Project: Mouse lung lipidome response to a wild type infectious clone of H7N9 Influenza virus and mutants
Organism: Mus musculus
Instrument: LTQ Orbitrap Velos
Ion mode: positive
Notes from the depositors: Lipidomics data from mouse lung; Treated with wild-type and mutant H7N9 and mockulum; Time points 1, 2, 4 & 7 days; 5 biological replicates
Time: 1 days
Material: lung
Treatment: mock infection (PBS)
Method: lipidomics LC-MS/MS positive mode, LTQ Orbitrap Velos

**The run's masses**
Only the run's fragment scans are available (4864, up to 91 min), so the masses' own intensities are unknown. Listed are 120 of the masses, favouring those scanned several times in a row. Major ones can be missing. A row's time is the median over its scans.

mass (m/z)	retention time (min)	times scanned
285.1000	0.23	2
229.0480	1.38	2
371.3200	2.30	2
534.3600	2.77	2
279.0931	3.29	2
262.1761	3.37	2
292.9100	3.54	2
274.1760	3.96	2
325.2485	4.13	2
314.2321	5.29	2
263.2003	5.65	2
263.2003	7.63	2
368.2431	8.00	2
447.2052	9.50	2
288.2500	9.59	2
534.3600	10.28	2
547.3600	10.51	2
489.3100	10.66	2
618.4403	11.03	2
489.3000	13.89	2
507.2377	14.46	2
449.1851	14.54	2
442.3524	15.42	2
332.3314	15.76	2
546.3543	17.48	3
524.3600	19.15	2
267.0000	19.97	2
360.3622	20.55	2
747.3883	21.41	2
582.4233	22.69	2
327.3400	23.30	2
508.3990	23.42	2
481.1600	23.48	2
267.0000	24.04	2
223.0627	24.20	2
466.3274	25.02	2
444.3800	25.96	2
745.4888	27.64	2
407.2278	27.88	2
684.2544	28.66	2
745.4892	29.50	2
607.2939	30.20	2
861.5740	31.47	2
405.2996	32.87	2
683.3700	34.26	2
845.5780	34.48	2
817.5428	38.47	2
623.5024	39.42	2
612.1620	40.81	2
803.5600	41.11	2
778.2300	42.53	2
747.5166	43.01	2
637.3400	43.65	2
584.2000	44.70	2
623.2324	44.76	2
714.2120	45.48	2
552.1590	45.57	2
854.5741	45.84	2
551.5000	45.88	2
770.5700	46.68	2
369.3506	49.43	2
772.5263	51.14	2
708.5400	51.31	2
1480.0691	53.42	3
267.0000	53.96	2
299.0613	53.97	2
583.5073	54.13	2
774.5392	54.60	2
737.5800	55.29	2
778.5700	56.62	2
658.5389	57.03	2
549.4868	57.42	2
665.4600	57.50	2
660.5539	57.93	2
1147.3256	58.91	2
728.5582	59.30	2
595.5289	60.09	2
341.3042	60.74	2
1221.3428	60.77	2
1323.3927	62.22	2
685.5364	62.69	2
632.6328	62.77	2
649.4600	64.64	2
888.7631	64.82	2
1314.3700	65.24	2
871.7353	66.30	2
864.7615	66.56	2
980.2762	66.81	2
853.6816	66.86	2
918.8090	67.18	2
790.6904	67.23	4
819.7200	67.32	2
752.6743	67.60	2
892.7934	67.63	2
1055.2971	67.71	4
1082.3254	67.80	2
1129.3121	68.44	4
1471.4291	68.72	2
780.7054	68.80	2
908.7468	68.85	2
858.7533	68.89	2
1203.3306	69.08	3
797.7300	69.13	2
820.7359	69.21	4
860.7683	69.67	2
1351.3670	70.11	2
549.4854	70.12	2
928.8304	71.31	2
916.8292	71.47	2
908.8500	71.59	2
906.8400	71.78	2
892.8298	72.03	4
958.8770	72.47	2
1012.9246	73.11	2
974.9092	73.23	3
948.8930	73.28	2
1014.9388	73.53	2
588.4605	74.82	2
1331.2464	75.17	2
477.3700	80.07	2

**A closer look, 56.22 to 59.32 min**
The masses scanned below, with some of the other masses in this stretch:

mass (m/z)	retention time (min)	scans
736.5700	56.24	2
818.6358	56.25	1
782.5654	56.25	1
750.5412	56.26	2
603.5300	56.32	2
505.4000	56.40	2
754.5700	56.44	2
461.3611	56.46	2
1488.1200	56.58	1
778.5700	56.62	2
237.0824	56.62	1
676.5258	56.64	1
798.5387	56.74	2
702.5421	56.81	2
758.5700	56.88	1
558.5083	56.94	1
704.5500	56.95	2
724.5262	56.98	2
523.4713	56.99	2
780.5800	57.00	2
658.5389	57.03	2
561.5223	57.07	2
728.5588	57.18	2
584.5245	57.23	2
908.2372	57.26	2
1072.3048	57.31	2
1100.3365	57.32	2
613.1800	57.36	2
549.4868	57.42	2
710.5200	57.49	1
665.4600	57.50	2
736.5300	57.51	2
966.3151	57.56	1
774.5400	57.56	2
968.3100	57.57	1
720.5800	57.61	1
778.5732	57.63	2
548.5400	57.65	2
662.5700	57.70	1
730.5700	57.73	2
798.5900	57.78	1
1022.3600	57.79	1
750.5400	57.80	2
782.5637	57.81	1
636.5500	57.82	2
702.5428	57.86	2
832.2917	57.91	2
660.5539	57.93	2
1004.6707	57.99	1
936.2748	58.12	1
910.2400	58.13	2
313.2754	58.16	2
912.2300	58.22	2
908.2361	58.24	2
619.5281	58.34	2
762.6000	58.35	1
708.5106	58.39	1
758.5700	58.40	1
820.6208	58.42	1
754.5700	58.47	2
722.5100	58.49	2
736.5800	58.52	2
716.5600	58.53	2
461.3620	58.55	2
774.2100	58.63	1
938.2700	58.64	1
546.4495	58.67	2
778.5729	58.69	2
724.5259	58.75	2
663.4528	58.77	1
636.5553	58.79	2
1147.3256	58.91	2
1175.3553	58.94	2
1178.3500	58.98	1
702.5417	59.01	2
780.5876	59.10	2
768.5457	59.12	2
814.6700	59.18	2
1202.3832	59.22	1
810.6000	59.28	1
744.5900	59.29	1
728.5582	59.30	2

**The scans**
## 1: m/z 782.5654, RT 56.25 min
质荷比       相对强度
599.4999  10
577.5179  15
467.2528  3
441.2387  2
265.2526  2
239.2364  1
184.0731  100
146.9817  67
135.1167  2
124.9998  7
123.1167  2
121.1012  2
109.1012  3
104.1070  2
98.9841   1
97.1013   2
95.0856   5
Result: Ion formula C42H82NNaO8P+; adduct and structure open.
Peak formulas, by exact mass:
  599.4999 = C37H68NaO4+
  146.9817 = C2H5NaO4P+
  95.0856 = C7H11+

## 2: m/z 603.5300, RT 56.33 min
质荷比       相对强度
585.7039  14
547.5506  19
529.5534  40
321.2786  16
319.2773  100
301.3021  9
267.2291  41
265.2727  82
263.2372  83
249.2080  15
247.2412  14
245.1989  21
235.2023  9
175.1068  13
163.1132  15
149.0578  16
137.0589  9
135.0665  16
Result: Ion formula C39H71O4+; adduct and structure open. A better scan would help confirm this.

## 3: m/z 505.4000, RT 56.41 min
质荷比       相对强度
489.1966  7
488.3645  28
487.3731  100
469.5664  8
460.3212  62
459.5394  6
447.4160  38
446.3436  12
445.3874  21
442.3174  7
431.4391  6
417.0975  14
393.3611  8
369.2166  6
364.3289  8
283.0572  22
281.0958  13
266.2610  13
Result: Ion formula probably C30H53N2O4+. A better scan would help confirm this.

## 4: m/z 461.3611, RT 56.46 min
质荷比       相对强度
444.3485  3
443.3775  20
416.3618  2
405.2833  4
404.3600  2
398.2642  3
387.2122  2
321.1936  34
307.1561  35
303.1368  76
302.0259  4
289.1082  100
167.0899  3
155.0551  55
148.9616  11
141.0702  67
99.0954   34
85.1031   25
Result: Ion formula C29H49O4+; adduct and structure open. A better scan would help confirm this. Some main peaks are unassigned, so the spectrum may be mixed.

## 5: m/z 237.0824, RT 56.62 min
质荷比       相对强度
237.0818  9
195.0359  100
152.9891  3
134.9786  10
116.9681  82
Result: Likely inorganic or metal-containing ion.

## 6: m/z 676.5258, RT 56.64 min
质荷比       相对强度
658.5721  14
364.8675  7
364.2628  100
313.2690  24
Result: Lipid PE O-32:1 (C37H74NO7P, [M+H]+); chains and positions are not fixed.

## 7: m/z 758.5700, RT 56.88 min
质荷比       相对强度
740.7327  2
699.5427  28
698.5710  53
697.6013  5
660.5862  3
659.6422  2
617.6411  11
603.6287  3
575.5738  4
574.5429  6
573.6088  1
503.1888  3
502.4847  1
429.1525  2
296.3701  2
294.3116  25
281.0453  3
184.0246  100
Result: Tentatively the lipid PC O-32:0;O (C40H82NO8P, [M+Na]+). This ion alone may not settle the call.
Peak formulas, by exact mass:
  698.5710 = C37H81NO8P+
  184.0246 = C7H6NO5+

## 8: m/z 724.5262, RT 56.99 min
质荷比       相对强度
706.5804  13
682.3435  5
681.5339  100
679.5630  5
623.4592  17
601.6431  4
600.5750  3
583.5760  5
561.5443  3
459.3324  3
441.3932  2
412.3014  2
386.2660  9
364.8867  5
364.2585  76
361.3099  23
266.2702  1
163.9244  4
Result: Ion formula probably C41H75NO7P+.

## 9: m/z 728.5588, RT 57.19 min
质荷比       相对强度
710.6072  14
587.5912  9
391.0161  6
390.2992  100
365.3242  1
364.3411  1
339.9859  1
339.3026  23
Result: Tentatively the lipid PE 36:1 (C41H80NO8P, [M+H-H2O]+). A better scan would help confirm this.
Peak formulas, by exact mass:
  390.2992 = C24H40NO3+

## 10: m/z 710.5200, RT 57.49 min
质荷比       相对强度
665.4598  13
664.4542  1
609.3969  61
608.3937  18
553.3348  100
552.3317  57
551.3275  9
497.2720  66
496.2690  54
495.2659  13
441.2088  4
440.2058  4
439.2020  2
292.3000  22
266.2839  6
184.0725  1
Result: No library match. Formula candidates: C40H72NO9+ 0.38.

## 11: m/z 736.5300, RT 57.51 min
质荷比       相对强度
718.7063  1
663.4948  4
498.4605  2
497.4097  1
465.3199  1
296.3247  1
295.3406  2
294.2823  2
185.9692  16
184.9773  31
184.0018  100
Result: Ion formula probably C42H75NO7P+. A better scan would help confirm this.

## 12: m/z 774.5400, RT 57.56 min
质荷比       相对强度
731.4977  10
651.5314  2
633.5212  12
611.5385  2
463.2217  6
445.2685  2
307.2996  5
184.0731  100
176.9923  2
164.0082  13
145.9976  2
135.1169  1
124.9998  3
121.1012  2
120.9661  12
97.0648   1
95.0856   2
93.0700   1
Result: Ion formula probably C43H78NNaO7P+. The call may need more than this one scan.
Peak formulas, by exact mass:
  731.4977 = C41H73NaO7P+
  633.5212 = C41H70NaO3+
  463.2217 = C23H37NaO6P+
  307.2996 = C21H39O+
  164.0082 = C2H8NNaO4P+

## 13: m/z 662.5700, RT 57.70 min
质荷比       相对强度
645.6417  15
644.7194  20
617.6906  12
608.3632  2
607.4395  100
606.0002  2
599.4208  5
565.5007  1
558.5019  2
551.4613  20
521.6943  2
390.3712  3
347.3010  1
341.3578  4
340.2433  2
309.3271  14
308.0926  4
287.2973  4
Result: Ion formula C41H76NO5+; adduct and structure open. A better scan would help confirm this. Some main peaks are unassigned, so the spectrum may be mixed.

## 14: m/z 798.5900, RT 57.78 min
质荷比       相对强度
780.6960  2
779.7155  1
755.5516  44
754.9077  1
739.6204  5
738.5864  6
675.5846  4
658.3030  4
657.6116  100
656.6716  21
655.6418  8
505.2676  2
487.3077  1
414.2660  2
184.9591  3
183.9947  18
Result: Ion formula probably C45H83NO8P+. What was isolated is the M+2 isotope of that ion.

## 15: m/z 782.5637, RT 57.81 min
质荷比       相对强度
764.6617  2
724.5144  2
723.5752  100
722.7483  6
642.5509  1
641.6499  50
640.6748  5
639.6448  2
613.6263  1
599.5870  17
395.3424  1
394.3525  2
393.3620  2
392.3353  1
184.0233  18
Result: Ion formula probably C42H82NNaO8P+. A better scan would help confirm this.

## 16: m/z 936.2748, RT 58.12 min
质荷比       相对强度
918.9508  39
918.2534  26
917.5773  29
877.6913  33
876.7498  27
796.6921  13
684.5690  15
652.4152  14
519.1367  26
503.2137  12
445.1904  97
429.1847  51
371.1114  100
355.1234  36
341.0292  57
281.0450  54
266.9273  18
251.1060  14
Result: Ion formula probably C42H50NO23+.
Peak formulas, by exact mass:
  503.2137 = C23H35O12+
  445.1904 = C17H33O13+
  429.1847 = C31H25O2+
  371.1114 = C20H19O7+
  355.1234 = C13H23O11+
  341.0292 = C17H9O8+
  281.0450 = C16H9O5+
  251.1060 = C17H15O2+

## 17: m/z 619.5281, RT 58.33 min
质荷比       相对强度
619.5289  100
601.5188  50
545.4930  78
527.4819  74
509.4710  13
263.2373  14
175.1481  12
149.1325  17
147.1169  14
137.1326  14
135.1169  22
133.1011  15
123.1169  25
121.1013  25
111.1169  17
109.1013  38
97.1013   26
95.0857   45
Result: Ion C39H71O5+, likely [M+H]+ of C39H70O5; structure open.
Peak formulas, by exact mass:
  619.5289 = precursor
  601.5188 = C39H69O4+
  545.4930 = C36H65O3+
  527.4819 = C36H63O2+
  509.4710 = C36H61O+
  263.2373 = C18H31O+
  175.1481 = C13H19+
  149.1325 = C11H17+
  147.1169 = C11H15+
  137.1326 = C10H17+
  135.1169 = C10H15+
  133.1011 = C10H13+
  123.1169 = C9H15+
  121.1013 = C9H13+
  111.1169 = C8H15+
  109.1013 = C8H13+
  97.1013 = C7H13+
  95.0857 = C7H11+

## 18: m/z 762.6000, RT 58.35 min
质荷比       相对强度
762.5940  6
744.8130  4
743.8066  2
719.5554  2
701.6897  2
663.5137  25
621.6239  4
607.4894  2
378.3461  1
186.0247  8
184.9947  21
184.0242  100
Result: Tentatively the lipid PC 34:0 (C42H84NO8P, [M+H]+). A better scan would help confirm this.
Peak formulas, by exact mass:
  762.5940 = precursor
  663.5137 = C40H72O5P+
  184.0242 = C7H6NO5+

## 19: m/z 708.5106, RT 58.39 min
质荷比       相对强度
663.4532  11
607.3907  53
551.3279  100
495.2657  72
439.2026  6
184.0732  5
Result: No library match. Formula candidates: C44H71NO4P+ 0.13. Precursor loses C2H7N to 663.4532.

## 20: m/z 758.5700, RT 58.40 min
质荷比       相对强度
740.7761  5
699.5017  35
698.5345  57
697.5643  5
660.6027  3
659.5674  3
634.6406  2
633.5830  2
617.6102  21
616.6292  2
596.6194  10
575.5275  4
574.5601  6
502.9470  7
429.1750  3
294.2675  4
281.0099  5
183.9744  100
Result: Ion formula probably C42H81NO8P+. A better scan would help confirm this. Some main peaks are unassigned, so the spectrum may be mixed.

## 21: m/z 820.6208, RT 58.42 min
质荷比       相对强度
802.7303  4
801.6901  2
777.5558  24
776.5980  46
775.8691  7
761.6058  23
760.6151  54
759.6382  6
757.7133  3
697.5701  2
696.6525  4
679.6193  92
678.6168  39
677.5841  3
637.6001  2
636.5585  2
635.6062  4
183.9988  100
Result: Ion formula probably C48H87NO7P+. A better scan would help confirm this.
Peak formulas, by exact mass:
  776.5980 = C46H83NO6P+
  761.6058 = C46H84NO5P+•
  760.6151 = C47H85O5P+•

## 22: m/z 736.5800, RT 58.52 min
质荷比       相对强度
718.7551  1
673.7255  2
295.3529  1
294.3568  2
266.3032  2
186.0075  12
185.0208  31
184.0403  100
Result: Ion formula probably C40H83NO8P+. A better scan would help confirm this.

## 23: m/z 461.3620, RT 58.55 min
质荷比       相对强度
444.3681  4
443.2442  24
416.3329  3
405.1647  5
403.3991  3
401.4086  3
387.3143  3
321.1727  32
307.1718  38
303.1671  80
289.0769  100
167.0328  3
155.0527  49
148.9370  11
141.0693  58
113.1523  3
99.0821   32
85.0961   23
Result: Ion formula probably C29H49O4+. A better scan would help confirm this. Some main peaks are unassigned, so the spectrum may be mixed.

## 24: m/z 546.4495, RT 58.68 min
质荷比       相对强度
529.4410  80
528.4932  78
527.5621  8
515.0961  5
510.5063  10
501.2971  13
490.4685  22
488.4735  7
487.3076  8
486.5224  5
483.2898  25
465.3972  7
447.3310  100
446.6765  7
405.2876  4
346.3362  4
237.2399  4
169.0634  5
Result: Ion formula C34H60NO4+; adduct and structure open. A better scan would help confirm this.

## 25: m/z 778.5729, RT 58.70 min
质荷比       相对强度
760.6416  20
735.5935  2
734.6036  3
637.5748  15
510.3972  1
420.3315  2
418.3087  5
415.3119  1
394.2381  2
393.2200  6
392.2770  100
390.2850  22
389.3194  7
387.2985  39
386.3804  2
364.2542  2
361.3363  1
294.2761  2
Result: Ion formula probably C45H81NO7P+.

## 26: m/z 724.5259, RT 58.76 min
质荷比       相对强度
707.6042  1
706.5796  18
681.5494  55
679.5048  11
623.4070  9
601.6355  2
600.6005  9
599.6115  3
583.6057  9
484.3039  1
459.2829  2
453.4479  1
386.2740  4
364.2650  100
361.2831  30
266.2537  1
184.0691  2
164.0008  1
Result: Ion formula probably C41H75NO7P+.
Peak formulas, by exact mass:
  679.5048 = C40H72O6P+
  623.4070 = C35H60O7P+
  364.2650 = C25H34NO+

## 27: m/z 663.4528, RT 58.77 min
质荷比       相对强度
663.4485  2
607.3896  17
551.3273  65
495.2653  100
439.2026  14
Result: [M+H]+ of C42H63O4P, probably Tris(2,4-di-tert-butylphenyl)phosphate, CC(C)(C)c1ccc(OP(=O)(Oc2ccc(C(C)(C)C)cc2C(C)(C)C)Oc2ccc(C(C)(C)C)cc2C(C)(C)C)c(C(C)(C)C)c1.
Chance of each structure for C42H63O4P [M+H]+:
  Tris(2,4-di-tert-butylphenyl)phosphate, CC(C)(C)c1ccc(OP(=O)(Oc2ccc(C(C)(C)C)cc2C(C)(C)C)Oc2ccc(C(C)(C)C)cc2C(C)(C)C)c(C(C)(C)C)c1 80%
  tris(3,5-ditert-butylphenyl) phosphate, CC(C)(C)c1cc(OP(=O)(Oc2cc(C(C)(C)C)cc(C(C)(C)C)c2)Oc2cc(C(C)(C)C)cc(C(C)(C)C)c2)cc(C(C)(C)C)c1 4%
  not listed 16%
Peak formulas, by exact mass:
  663.4485 = precursor
  607.3896 = C38H56O4P+
  551.3273 = C34H48O4P+
  495.2653 = C30H40O4P+
  439.2026 = C26H32O4P+

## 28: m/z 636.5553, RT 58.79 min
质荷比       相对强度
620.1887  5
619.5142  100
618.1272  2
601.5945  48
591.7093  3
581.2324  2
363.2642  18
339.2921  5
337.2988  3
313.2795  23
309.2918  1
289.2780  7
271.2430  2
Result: Ion formula probably C39H74NO5+.

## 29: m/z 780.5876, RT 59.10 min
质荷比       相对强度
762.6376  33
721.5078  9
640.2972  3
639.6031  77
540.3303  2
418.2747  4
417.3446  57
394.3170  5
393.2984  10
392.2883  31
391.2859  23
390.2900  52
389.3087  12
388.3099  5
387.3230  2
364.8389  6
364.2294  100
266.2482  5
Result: Ion formula probably C45H83NO7P+.

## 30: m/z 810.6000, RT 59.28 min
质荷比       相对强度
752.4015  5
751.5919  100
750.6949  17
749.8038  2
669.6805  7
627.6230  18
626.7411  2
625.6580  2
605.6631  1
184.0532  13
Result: Ion formula probably C46H85NO8P+.

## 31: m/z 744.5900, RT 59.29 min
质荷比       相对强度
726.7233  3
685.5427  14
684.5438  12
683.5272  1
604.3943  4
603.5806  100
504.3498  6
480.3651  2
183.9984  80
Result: Ion formula probably C42H83NO7P+. A better scan would help confirm this.

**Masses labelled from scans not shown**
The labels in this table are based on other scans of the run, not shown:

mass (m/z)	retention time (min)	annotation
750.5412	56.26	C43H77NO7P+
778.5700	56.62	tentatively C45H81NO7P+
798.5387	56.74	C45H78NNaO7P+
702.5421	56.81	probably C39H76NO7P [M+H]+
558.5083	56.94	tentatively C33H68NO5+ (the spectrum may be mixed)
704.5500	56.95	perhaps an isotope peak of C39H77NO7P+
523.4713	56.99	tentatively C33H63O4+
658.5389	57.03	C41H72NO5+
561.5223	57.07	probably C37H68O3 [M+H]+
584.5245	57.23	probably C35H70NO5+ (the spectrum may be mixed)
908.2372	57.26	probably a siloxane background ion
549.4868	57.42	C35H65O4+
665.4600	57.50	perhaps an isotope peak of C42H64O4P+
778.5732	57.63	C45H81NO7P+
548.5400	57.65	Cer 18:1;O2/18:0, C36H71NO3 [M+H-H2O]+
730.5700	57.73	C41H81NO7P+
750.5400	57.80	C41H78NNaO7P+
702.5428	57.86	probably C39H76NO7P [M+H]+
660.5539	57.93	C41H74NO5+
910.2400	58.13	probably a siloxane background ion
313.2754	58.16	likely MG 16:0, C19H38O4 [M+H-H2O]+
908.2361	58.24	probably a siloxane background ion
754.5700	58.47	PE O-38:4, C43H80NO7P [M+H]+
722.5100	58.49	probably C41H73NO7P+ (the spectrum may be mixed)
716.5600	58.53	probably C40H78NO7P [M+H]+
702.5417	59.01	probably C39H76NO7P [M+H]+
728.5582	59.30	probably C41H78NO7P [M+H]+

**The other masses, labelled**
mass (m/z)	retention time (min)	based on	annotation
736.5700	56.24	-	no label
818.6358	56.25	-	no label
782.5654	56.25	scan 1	C42H82NNaO8P+
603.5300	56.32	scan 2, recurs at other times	probably C39H71O4+ (perhaps background, or a peak's tail)
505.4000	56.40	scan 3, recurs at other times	tentatively C30H53N2O4+ (perhaps background, or a peak's tail)
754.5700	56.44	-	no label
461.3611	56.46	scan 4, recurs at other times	probably C29H49O4+ (the spectrum may be mixed) (perhaps background, or a peak's tail)
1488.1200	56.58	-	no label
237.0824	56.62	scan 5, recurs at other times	probably an inorganic or metal-containing ion (perhaps background, or a peak's tail)
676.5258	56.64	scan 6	PE O-32:1, C37H74NO7P [M+H]+
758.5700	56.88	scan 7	tentatively PC O-32:0;O, C40H82NO8P [M+Na]+
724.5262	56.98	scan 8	tentatively C41H75NO7P+
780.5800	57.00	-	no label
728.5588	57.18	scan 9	tentatively PE 36:1, C41H80NO8P [M+H-H2O]+
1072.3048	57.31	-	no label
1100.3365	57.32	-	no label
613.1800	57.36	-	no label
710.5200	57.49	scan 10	no label
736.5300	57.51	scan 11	tentatively C42H75NO7P+
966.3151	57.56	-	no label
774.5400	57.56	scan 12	tentatively C43H78NNaO7P+
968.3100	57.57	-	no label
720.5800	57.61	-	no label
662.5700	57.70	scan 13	probably C41H76NO5+ (the spectrum may be mixed)
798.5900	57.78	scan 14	perhaps an isotope peak of C45H83NO8P+
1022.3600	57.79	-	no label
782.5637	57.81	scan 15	tentatively C42H82NNaO8P+
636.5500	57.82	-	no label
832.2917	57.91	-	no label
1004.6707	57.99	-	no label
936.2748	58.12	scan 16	tentatively C42H50NO23+
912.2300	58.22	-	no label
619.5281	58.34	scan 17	probably C39H70O5 [M+H]+
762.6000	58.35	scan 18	tentatively PC 34:0, C42H84NO8P [M+H]+
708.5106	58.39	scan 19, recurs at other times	no label (perhaps background, or a peak's tail)
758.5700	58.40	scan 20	tentatively C42H81NO8P+ (the spectrum may be mixed)
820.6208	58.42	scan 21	tentatively C48H87NO7P+
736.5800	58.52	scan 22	tentatively C40H83NO8P+
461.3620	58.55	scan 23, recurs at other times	tentatively C29H49O4+ (the spectrum may be mixed) (perhaps background, or a peak's tail)
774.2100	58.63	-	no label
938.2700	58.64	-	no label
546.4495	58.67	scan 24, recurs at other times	probably C34H60NO4+ (perhaps background, or a peak's tail)
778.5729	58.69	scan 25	tentatively C45H81NO7P+
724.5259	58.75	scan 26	tentatively C41H75NO7P+
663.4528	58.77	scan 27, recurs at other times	likely Tris(2,4-di-tert-butylphenyl)phosphate, C42H63O4P [M+H]+, usually a lab contaminant (perhaps background, or a peak's tail)
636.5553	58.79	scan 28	tentatively C39H74NO5+
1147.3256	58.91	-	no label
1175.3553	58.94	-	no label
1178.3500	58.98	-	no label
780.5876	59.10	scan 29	tentatively C45H83NO7P+
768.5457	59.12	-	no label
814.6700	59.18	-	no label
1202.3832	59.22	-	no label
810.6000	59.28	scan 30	tentatively C46H85NO8P+
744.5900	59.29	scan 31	tentatively C42H83NO7P+